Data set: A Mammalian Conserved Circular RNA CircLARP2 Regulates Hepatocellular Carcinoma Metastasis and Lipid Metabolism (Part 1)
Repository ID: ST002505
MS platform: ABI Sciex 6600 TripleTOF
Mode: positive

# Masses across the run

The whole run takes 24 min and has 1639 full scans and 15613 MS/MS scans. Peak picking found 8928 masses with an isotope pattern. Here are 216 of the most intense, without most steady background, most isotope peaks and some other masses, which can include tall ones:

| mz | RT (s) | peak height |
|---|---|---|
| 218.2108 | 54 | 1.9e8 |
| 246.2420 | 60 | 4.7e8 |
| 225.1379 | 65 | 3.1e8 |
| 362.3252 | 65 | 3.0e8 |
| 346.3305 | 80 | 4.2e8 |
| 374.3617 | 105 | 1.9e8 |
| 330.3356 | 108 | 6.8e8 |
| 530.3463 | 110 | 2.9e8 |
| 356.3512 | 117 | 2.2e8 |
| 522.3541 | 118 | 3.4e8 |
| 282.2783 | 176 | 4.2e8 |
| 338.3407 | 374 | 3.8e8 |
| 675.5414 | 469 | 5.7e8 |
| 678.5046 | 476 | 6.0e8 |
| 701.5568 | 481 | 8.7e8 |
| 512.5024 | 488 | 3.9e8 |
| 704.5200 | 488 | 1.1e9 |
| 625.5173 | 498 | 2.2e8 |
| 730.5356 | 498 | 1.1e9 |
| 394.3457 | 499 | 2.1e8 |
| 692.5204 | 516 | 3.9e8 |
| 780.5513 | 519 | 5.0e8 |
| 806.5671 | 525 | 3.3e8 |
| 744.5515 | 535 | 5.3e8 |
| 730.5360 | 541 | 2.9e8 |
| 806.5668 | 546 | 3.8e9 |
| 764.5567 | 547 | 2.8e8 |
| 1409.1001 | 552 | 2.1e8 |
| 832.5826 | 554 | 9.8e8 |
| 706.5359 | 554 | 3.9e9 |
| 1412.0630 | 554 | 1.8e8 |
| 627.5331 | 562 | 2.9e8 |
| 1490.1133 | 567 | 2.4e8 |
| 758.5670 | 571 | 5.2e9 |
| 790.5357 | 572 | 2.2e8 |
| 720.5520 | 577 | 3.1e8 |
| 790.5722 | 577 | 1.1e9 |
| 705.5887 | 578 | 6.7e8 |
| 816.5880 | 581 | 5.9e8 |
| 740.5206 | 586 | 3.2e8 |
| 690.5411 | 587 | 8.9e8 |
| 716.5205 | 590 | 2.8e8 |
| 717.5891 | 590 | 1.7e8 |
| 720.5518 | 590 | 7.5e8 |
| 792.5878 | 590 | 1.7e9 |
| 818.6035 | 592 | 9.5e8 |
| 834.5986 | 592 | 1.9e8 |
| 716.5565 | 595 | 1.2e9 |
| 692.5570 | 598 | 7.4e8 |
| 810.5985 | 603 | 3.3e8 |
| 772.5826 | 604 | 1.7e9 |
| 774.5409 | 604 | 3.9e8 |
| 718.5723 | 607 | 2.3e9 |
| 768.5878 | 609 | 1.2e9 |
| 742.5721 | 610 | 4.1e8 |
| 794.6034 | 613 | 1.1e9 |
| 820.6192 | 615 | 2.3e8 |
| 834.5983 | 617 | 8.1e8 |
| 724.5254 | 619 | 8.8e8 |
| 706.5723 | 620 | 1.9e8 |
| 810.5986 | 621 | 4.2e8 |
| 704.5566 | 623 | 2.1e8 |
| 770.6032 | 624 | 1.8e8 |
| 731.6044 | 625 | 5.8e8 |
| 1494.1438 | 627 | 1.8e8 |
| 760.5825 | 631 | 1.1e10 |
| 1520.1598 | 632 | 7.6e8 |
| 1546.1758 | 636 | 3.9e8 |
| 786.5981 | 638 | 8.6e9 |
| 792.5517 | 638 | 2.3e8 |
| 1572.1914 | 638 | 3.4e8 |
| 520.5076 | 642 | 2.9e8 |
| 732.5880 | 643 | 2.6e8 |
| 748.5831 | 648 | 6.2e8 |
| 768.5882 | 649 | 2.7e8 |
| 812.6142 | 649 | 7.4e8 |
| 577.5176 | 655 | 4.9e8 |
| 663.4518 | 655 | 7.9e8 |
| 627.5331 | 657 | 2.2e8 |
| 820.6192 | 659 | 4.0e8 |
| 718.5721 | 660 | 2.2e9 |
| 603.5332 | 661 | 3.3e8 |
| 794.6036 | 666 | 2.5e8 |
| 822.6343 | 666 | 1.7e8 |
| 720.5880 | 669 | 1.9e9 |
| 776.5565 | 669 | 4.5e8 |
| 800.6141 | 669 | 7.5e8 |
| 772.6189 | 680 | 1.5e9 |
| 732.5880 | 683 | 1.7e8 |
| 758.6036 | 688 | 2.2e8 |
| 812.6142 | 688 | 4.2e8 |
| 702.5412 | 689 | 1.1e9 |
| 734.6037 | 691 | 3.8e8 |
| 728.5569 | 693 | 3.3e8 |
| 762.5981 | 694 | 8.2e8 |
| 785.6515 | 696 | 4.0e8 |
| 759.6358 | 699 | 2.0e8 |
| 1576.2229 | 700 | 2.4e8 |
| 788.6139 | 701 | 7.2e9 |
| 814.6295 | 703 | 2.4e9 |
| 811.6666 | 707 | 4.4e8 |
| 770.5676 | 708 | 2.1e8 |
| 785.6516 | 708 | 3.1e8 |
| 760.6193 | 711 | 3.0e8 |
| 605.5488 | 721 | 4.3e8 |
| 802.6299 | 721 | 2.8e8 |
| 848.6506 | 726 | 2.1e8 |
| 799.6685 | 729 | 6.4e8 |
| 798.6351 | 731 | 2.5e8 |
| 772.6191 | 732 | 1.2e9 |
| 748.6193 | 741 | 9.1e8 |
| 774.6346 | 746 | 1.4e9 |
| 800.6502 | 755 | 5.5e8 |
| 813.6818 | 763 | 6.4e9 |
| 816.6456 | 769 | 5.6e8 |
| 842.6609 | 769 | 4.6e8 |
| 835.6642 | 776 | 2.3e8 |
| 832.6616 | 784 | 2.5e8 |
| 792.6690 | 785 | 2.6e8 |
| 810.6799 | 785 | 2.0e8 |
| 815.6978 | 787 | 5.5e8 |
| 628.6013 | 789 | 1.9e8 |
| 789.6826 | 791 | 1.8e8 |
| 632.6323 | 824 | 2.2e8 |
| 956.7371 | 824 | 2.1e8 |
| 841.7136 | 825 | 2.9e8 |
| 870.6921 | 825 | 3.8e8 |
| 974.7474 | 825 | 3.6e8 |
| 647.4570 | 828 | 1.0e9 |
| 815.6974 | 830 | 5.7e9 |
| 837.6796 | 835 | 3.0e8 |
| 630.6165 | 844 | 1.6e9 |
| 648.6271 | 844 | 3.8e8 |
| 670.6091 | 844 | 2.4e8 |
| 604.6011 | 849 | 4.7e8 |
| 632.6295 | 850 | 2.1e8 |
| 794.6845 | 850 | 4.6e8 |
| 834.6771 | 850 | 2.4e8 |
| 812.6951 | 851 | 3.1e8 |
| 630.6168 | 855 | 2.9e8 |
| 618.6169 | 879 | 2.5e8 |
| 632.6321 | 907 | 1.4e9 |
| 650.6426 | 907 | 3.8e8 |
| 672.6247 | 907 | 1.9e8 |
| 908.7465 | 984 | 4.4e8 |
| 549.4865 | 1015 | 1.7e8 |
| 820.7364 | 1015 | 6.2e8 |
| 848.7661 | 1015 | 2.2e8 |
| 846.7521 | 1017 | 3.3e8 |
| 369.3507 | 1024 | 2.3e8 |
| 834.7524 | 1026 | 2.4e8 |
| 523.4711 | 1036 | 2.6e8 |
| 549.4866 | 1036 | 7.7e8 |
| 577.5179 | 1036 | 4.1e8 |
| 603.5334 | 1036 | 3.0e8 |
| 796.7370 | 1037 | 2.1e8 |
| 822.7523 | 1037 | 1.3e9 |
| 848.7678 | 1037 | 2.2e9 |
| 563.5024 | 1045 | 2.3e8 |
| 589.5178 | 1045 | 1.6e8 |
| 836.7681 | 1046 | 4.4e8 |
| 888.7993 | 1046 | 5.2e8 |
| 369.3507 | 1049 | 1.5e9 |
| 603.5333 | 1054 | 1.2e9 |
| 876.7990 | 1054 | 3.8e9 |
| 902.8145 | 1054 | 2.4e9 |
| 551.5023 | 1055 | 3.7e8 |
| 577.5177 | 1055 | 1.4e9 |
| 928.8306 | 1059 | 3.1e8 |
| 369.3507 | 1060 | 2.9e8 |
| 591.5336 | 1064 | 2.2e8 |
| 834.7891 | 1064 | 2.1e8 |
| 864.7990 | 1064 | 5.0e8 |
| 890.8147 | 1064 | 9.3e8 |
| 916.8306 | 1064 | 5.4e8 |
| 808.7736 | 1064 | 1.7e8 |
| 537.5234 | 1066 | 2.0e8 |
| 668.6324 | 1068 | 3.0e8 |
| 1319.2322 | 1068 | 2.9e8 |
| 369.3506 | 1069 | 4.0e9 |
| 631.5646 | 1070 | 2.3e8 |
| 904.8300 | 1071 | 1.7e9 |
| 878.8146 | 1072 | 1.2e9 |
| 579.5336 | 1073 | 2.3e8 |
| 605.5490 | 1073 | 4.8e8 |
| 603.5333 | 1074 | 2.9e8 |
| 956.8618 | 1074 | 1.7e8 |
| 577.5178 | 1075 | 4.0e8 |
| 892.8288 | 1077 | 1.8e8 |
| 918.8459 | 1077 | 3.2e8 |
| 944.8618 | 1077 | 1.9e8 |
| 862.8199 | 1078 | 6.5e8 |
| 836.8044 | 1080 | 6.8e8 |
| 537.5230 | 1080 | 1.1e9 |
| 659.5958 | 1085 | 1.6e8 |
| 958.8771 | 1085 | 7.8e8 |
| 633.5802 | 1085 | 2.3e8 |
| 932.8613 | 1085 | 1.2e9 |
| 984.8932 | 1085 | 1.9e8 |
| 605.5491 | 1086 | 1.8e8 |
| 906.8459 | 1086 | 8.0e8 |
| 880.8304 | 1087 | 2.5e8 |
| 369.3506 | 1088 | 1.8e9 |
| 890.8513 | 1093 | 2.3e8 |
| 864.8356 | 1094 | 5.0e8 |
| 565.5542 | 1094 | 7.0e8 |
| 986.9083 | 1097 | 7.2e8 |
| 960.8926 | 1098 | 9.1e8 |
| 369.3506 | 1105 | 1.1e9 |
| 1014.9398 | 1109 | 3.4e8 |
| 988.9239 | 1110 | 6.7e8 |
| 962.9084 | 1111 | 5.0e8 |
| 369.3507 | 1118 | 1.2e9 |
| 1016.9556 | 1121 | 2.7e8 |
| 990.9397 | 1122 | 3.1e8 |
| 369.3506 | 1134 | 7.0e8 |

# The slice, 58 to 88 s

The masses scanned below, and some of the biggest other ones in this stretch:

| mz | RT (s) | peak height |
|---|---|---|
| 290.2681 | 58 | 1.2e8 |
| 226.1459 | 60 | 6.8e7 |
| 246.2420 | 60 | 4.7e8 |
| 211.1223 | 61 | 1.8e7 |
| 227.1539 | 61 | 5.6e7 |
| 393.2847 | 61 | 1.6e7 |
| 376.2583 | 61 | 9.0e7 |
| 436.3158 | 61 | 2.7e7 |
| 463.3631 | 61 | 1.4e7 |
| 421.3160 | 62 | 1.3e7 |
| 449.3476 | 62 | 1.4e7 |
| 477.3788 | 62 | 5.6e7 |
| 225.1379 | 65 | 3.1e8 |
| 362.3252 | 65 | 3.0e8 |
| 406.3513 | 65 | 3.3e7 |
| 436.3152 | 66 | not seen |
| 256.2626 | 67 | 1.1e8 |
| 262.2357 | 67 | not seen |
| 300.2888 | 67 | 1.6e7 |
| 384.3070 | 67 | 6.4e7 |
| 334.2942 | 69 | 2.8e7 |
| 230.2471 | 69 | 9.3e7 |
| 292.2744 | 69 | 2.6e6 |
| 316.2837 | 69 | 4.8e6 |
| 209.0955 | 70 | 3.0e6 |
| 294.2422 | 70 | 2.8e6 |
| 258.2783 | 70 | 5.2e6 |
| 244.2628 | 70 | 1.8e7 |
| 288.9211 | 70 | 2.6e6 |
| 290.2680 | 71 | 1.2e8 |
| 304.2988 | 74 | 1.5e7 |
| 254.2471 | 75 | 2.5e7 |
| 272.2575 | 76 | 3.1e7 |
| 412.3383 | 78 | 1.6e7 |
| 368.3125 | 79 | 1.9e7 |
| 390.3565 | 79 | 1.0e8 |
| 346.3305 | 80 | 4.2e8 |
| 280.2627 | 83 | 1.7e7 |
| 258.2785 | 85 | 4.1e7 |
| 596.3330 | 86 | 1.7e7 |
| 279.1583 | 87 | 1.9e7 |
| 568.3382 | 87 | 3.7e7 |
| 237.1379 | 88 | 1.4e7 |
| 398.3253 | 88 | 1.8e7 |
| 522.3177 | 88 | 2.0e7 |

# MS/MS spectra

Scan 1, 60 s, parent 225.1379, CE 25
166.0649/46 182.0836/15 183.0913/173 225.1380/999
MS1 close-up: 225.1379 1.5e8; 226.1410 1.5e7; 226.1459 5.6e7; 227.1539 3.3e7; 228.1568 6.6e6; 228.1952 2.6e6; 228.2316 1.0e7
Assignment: C15H17N2+; most likely C15H16N2 as [M+H]+. No structure assigned. (p = 0.99).
Peak formulas, by exact mass: 225.1380 C15H17N2+ (precursor) | 183.0913 C12H11N2+ | 166.0649 C12H8N+

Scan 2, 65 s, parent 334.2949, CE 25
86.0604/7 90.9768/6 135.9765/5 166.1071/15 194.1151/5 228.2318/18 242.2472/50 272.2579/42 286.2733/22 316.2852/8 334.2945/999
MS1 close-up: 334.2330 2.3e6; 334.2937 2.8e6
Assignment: Composition C18H40NO4+; not identified further. (p = 0.99).
Peak formulas, by exact mass: 334.2945 C18H40NO4+ (precursor) | 316.2852 C18H38NO3+ | 286.2733 C17H36NO2+ | 272.2579 C16H34NO2+ | 242.2472 C15H32NO+ | 228.2318 C14H30NO+ | 166.1071 C6H16NO4+ | 86.0604 C4H8NO+
Chance of each structure for C18H40NO4 [M]+: CCCCCCCCCCCC[N+](CCO)(CCO)CC(O)O (in silico), p=11% | CCCCCCCCCCCC[N+](CO)(CCO)CC(O)CO (in silico), p=3% | CCCCCCCCCCCC[N+](CCO)(CCO)OCCO (in silico), p=3% | something else, p=83%

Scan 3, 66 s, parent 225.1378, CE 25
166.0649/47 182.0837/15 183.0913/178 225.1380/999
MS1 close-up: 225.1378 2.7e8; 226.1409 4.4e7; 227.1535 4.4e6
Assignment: C15H17N2+; most likely C15H16N2 as [M+H]+. No structure assigned. (p = 0.99).
Peak formulas, by exact mass: 225.1380 C15H17N2+ (precursor) | 183.0913 C12H11N2+ | 166.0649 C12H8N+

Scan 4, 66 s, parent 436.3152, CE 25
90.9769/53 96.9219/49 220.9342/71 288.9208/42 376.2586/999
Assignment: Ion formula probably C24H42N3O4+. This scan alone may not settle the call. (p = 0.73).
Peak formulas, by exact mass: 376.2586 C21H34N3O3+

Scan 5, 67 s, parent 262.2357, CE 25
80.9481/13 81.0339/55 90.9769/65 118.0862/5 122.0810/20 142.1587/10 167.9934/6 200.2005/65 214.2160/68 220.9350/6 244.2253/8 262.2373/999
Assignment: Losses from the precursor: H2O to 244.2253. Fragments with one fitting formula: 142.1587 C9H20N+, 122.0810 C4H12NO3+, 118.0862 C5H12NO2+.

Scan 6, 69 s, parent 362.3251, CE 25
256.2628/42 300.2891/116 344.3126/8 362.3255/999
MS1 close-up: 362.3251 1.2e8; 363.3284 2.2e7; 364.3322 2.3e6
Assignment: C20H44NO4+; most likely C20H43NO4 as [M+H]+. No structure assigned. (p = 0.87). Class: Organonitrogen compounds.
Peak formulas, by exact mass: 362.3255 C20H44NO4+ (precursor) | 300.2891 C18H38NO2+ | 256.2628 C16H34NO+
Chance of each structure for C20H43NO4 [M+H]+: CCCCCCCCCCCCN(CCOCCO)CCOCCO, p=36% | something else, p=64%

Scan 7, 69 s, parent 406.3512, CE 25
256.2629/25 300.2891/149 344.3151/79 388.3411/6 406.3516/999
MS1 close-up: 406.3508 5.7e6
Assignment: Tentatively CCCCCCCCCCCCN(CCOCCO)CCOCCOCCO or a related isomer (C22H47NO5, [M+H]+). (p = 0.67). Class: Organonitrogen compounds.
Peak formulas, by exact mass: 406.3516 C22H48NO5+ (precursor) | 388.3411 C22H46NO4+ | 344.3151 C20H42NO3+ | 300.2891 C18H38NO2+ | 256.2629 C16H34NO+

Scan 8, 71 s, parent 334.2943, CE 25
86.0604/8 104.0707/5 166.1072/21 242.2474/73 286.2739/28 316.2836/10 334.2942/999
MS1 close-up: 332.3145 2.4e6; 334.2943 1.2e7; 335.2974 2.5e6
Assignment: C18H40NO4+; most likely C18H39NO4 as [M+H]+. No structure assigned. (p = 0.92).
Peak formulas, by exact mass: 334.2942 C18H40NO4+ (precursor) | 286.2739 C17H36NO2+ | 242.2474 C15H32NO+ | 166.1072 C6H16NO4+ | 104.0707 C4H10NO2+ | 86.0604 C4H8NO+
Chance of each structure for C18H39NO4 [M+H]+: CCCCCCCCCCCC[N+]([O-])(CCO)CCOCCO (in silico), p=12% | 3-[2,3-dihydroxypropyl(dodecyl)amino]propane-1,2-diol, CCCCCCCCCCCCN(CC(O)CO)CC(O)CO, p=11% | something else, p=77%

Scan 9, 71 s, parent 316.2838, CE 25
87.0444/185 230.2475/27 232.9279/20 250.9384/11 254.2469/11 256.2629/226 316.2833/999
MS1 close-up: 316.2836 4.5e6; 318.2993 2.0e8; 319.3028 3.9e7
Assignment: Composition C18H38NO3+; not identified further. (p = 1.00).
Peak formulas, by exact mass: 316.2833 C18H38NO3+ (precursor) | 256.2629 C16H34NO+ | 230.2475 C14H32NO+ | 87.0444 C4H7O2+

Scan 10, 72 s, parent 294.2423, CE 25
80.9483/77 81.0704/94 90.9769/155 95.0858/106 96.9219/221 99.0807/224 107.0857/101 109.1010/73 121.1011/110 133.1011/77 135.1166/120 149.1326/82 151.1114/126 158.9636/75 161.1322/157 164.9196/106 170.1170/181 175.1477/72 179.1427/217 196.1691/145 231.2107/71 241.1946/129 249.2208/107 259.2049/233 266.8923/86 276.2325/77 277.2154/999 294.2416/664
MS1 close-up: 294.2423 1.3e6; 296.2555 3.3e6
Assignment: Composition C18H32NO2+; not identified further. (p = 1.00).
Peak formulas, by exact mass: 294.2416 C18H32NO2+ (precursor) | 277.2154 C18H29O2+ | 276.2325 C18H30NO+ | 259.2049 C18H27O+ | 249.2208 C17H29O+ | 241.1946 C18H25+ | 231.2107 C17H27+ | 196.1691 C12H22NO+ | 179.1427 C12H19O+ | 175.1477 C13H19+ | 170.1170 C9H16NO2+ | 161.1322 C12H17+ | 151.1114 C10H15O+ | 149.1326 C11H17+ | 135.1166 C10H15+ | 133.1011 C10H13+ | 121.1011 C9H13+ | 109.1010 C8H13+ | 107.0857 C8H11+ | 99.0807 C6H11O+ | 95.0858 C7H11+ | 81.0704 C6H9+

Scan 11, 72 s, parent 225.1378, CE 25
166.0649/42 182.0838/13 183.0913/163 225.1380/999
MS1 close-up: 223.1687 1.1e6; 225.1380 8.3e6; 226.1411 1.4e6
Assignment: C15H17N2+; most likely C15H16N2 as [M+H]+. No structure assigned. (p = 0.99).
Peak formulas, by exact mass: 225.1380 C15H17N2+ (precursor) | 183.0913 C12H11N2+ | 166.0649 C12H8N+

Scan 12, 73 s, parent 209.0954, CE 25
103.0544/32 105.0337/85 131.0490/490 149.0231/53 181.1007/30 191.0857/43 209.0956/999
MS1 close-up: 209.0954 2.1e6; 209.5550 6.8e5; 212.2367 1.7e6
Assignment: C15H12O, seen as [M+H]+; assigned to Chalcone, O=C(C=Cc1ccccc1)c1ccccc1. (p = 0.98). Class: Linear 1,3-diarylpropanoids.
Peak formulas, by exact mass: 209.0956 C15H13O+ (precursor) | 191.0857 C15H11+ | 181.1007 C14H13+ | 131.0490 C9H7O+ | 105.0337 C7H5O+ benzoyl | 103.0544 C8H7+ (piece *C=Cc1ccccc1)
Chance of each structure for C15H12O [M+H]+: Chalcone, O=C(C=Cc1ccccc1)c1ccccc1, p=98% | something else, p=2%

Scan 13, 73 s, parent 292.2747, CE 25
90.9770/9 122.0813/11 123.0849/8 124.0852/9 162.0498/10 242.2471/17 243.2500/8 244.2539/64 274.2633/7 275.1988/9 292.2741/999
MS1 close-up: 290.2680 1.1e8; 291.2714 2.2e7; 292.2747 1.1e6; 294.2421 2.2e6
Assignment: Ion formula probably C16H36NO3+. What was isolated is the M+2 isotope of that ion.

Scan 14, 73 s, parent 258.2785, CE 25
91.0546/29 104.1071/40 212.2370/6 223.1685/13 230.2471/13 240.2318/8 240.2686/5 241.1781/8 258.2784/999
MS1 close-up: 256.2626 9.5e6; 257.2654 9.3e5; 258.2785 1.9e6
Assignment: Composition C16H36NO+; not identified further. (p = 0.97).
Peak formulas, by exact mass: 258.2784 C16H36NO+ (precursor) | 240.2686 C16H34N+ | 230.2471 C14H32NO+ | 212.2370 C14H30N+ | 104.1071 C5H14NO+

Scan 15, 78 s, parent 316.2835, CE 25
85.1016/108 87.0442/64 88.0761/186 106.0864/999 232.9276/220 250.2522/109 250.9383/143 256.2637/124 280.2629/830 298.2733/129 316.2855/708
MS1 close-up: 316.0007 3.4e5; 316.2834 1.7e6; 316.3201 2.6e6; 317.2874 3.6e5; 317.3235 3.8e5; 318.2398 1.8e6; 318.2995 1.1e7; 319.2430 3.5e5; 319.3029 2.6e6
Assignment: Composition C18H38NO3+; not identified further. (p = 0.99).
Peak formulas, by exact mass: 316.2855 C18H38NO3+ (precursor) | 298.2733 C18H36NO2+ | 280.2629 C18H34NO+ | 256.2637 C16H34NO+ | 250.2522 C17H32N+ | 106.0864 C4H12NO2+ | 88.0761 C4H10NO+ | 87.0442 C4H7O2+ | 85.1016 C6H13+

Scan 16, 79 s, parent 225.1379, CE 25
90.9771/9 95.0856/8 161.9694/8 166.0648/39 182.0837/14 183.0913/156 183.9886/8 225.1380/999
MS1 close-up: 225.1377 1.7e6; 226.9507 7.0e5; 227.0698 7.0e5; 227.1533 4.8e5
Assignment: Ion formula probably C15H17N2+. (p = 0.67).
Peak formulas, by exact mass: 225.1380 C15H17N2+ (precursor) | 183.0913 C12H11N2+ | 166.0648 C12H8N+ | 95.0856 C7H11+

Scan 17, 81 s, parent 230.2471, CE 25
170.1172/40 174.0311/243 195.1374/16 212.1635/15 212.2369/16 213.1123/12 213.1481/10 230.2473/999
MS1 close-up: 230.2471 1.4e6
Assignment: Composition C14H32NO+; not identified further. May be an in-source fragment.

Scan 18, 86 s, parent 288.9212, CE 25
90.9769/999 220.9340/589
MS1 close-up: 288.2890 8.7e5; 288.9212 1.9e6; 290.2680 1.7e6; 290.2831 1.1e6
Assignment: Reads as inorganic or metal-containing ion. This scan alone may not settle the call. (p = 0.78)

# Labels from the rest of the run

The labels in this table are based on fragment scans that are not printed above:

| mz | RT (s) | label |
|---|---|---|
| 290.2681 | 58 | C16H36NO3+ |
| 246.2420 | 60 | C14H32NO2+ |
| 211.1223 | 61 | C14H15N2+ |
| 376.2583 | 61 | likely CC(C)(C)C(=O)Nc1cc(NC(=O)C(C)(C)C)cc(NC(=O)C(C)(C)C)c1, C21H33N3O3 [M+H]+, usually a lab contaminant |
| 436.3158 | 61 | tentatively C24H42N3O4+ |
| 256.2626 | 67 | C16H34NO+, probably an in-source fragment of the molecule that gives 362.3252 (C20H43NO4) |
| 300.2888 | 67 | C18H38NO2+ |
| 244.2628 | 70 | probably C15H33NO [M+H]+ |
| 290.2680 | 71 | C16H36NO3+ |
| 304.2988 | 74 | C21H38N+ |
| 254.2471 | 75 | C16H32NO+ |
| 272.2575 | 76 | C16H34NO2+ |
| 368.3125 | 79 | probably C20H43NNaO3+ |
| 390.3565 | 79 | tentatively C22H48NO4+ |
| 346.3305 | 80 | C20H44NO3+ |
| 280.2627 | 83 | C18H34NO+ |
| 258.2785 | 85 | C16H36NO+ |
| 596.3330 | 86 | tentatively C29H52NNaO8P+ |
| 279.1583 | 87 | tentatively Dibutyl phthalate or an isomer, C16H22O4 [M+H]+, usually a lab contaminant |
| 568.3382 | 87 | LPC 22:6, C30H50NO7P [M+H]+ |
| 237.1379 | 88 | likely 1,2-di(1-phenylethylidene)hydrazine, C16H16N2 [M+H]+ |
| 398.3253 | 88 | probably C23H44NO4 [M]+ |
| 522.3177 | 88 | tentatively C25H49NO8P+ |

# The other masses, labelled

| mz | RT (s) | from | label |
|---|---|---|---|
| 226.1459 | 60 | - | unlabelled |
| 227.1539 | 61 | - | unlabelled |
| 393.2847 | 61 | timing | probably [M+NH4]+ of the molecule that gives 376.2583 (C21H33N3O3), usually a lab contaminant |
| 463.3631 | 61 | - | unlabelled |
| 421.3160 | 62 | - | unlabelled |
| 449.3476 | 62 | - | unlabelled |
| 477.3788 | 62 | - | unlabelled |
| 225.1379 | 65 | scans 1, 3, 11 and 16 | probably C15H16N2 [M+H]+ |
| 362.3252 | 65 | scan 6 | probably C20H43NO4 [M+H]+ |
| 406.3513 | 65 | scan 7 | tentatively CCCCCCCCCCCCN(CCOCCO)CCOCCOCCO or an isomer, C22H47NO5 [M+H]+, usually a lab contaminant |
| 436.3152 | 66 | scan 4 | tentatively C24H42N3O4+ (not in the survey scan, so doubtful) |
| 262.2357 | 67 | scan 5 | unlabelled |
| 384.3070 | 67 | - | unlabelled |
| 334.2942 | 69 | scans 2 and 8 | probably C18H39NO4 [M+H]+ |
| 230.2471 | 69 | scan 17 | probably C14H32NO+ |
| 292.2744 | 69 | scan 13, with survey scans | probably an isotope peak of 290.2680 |
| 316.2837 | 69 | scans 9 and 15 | C18H38NO3+ |
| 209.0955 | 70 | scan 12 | Chalcone, C15H12O [M+H]+ |
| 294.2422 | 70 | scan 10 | C18H32NO2+ |
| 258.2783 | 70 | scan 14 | C16H36NO+ |
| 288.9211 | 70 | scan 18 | probably an inorganic or metal-containing ion |
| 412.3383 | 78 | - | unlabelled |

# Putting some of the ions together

- At 61 s, 2 masses probably come from one molecule, likely CC(C)(C)C(=O)Nc1cc(NC(=O)C(C)(C)C)cc(NC(=O)C(C)(C)C)c1 (C21H33N3O3), usually a lab contaminant: 376.2583 [M+H]+ and 393.2847 [M+NH4]+.
- At 65 s, 2 masses probably come from one molecule, C20H43NO4: 362.3252 [M+H]+ and 256.2626 fragment.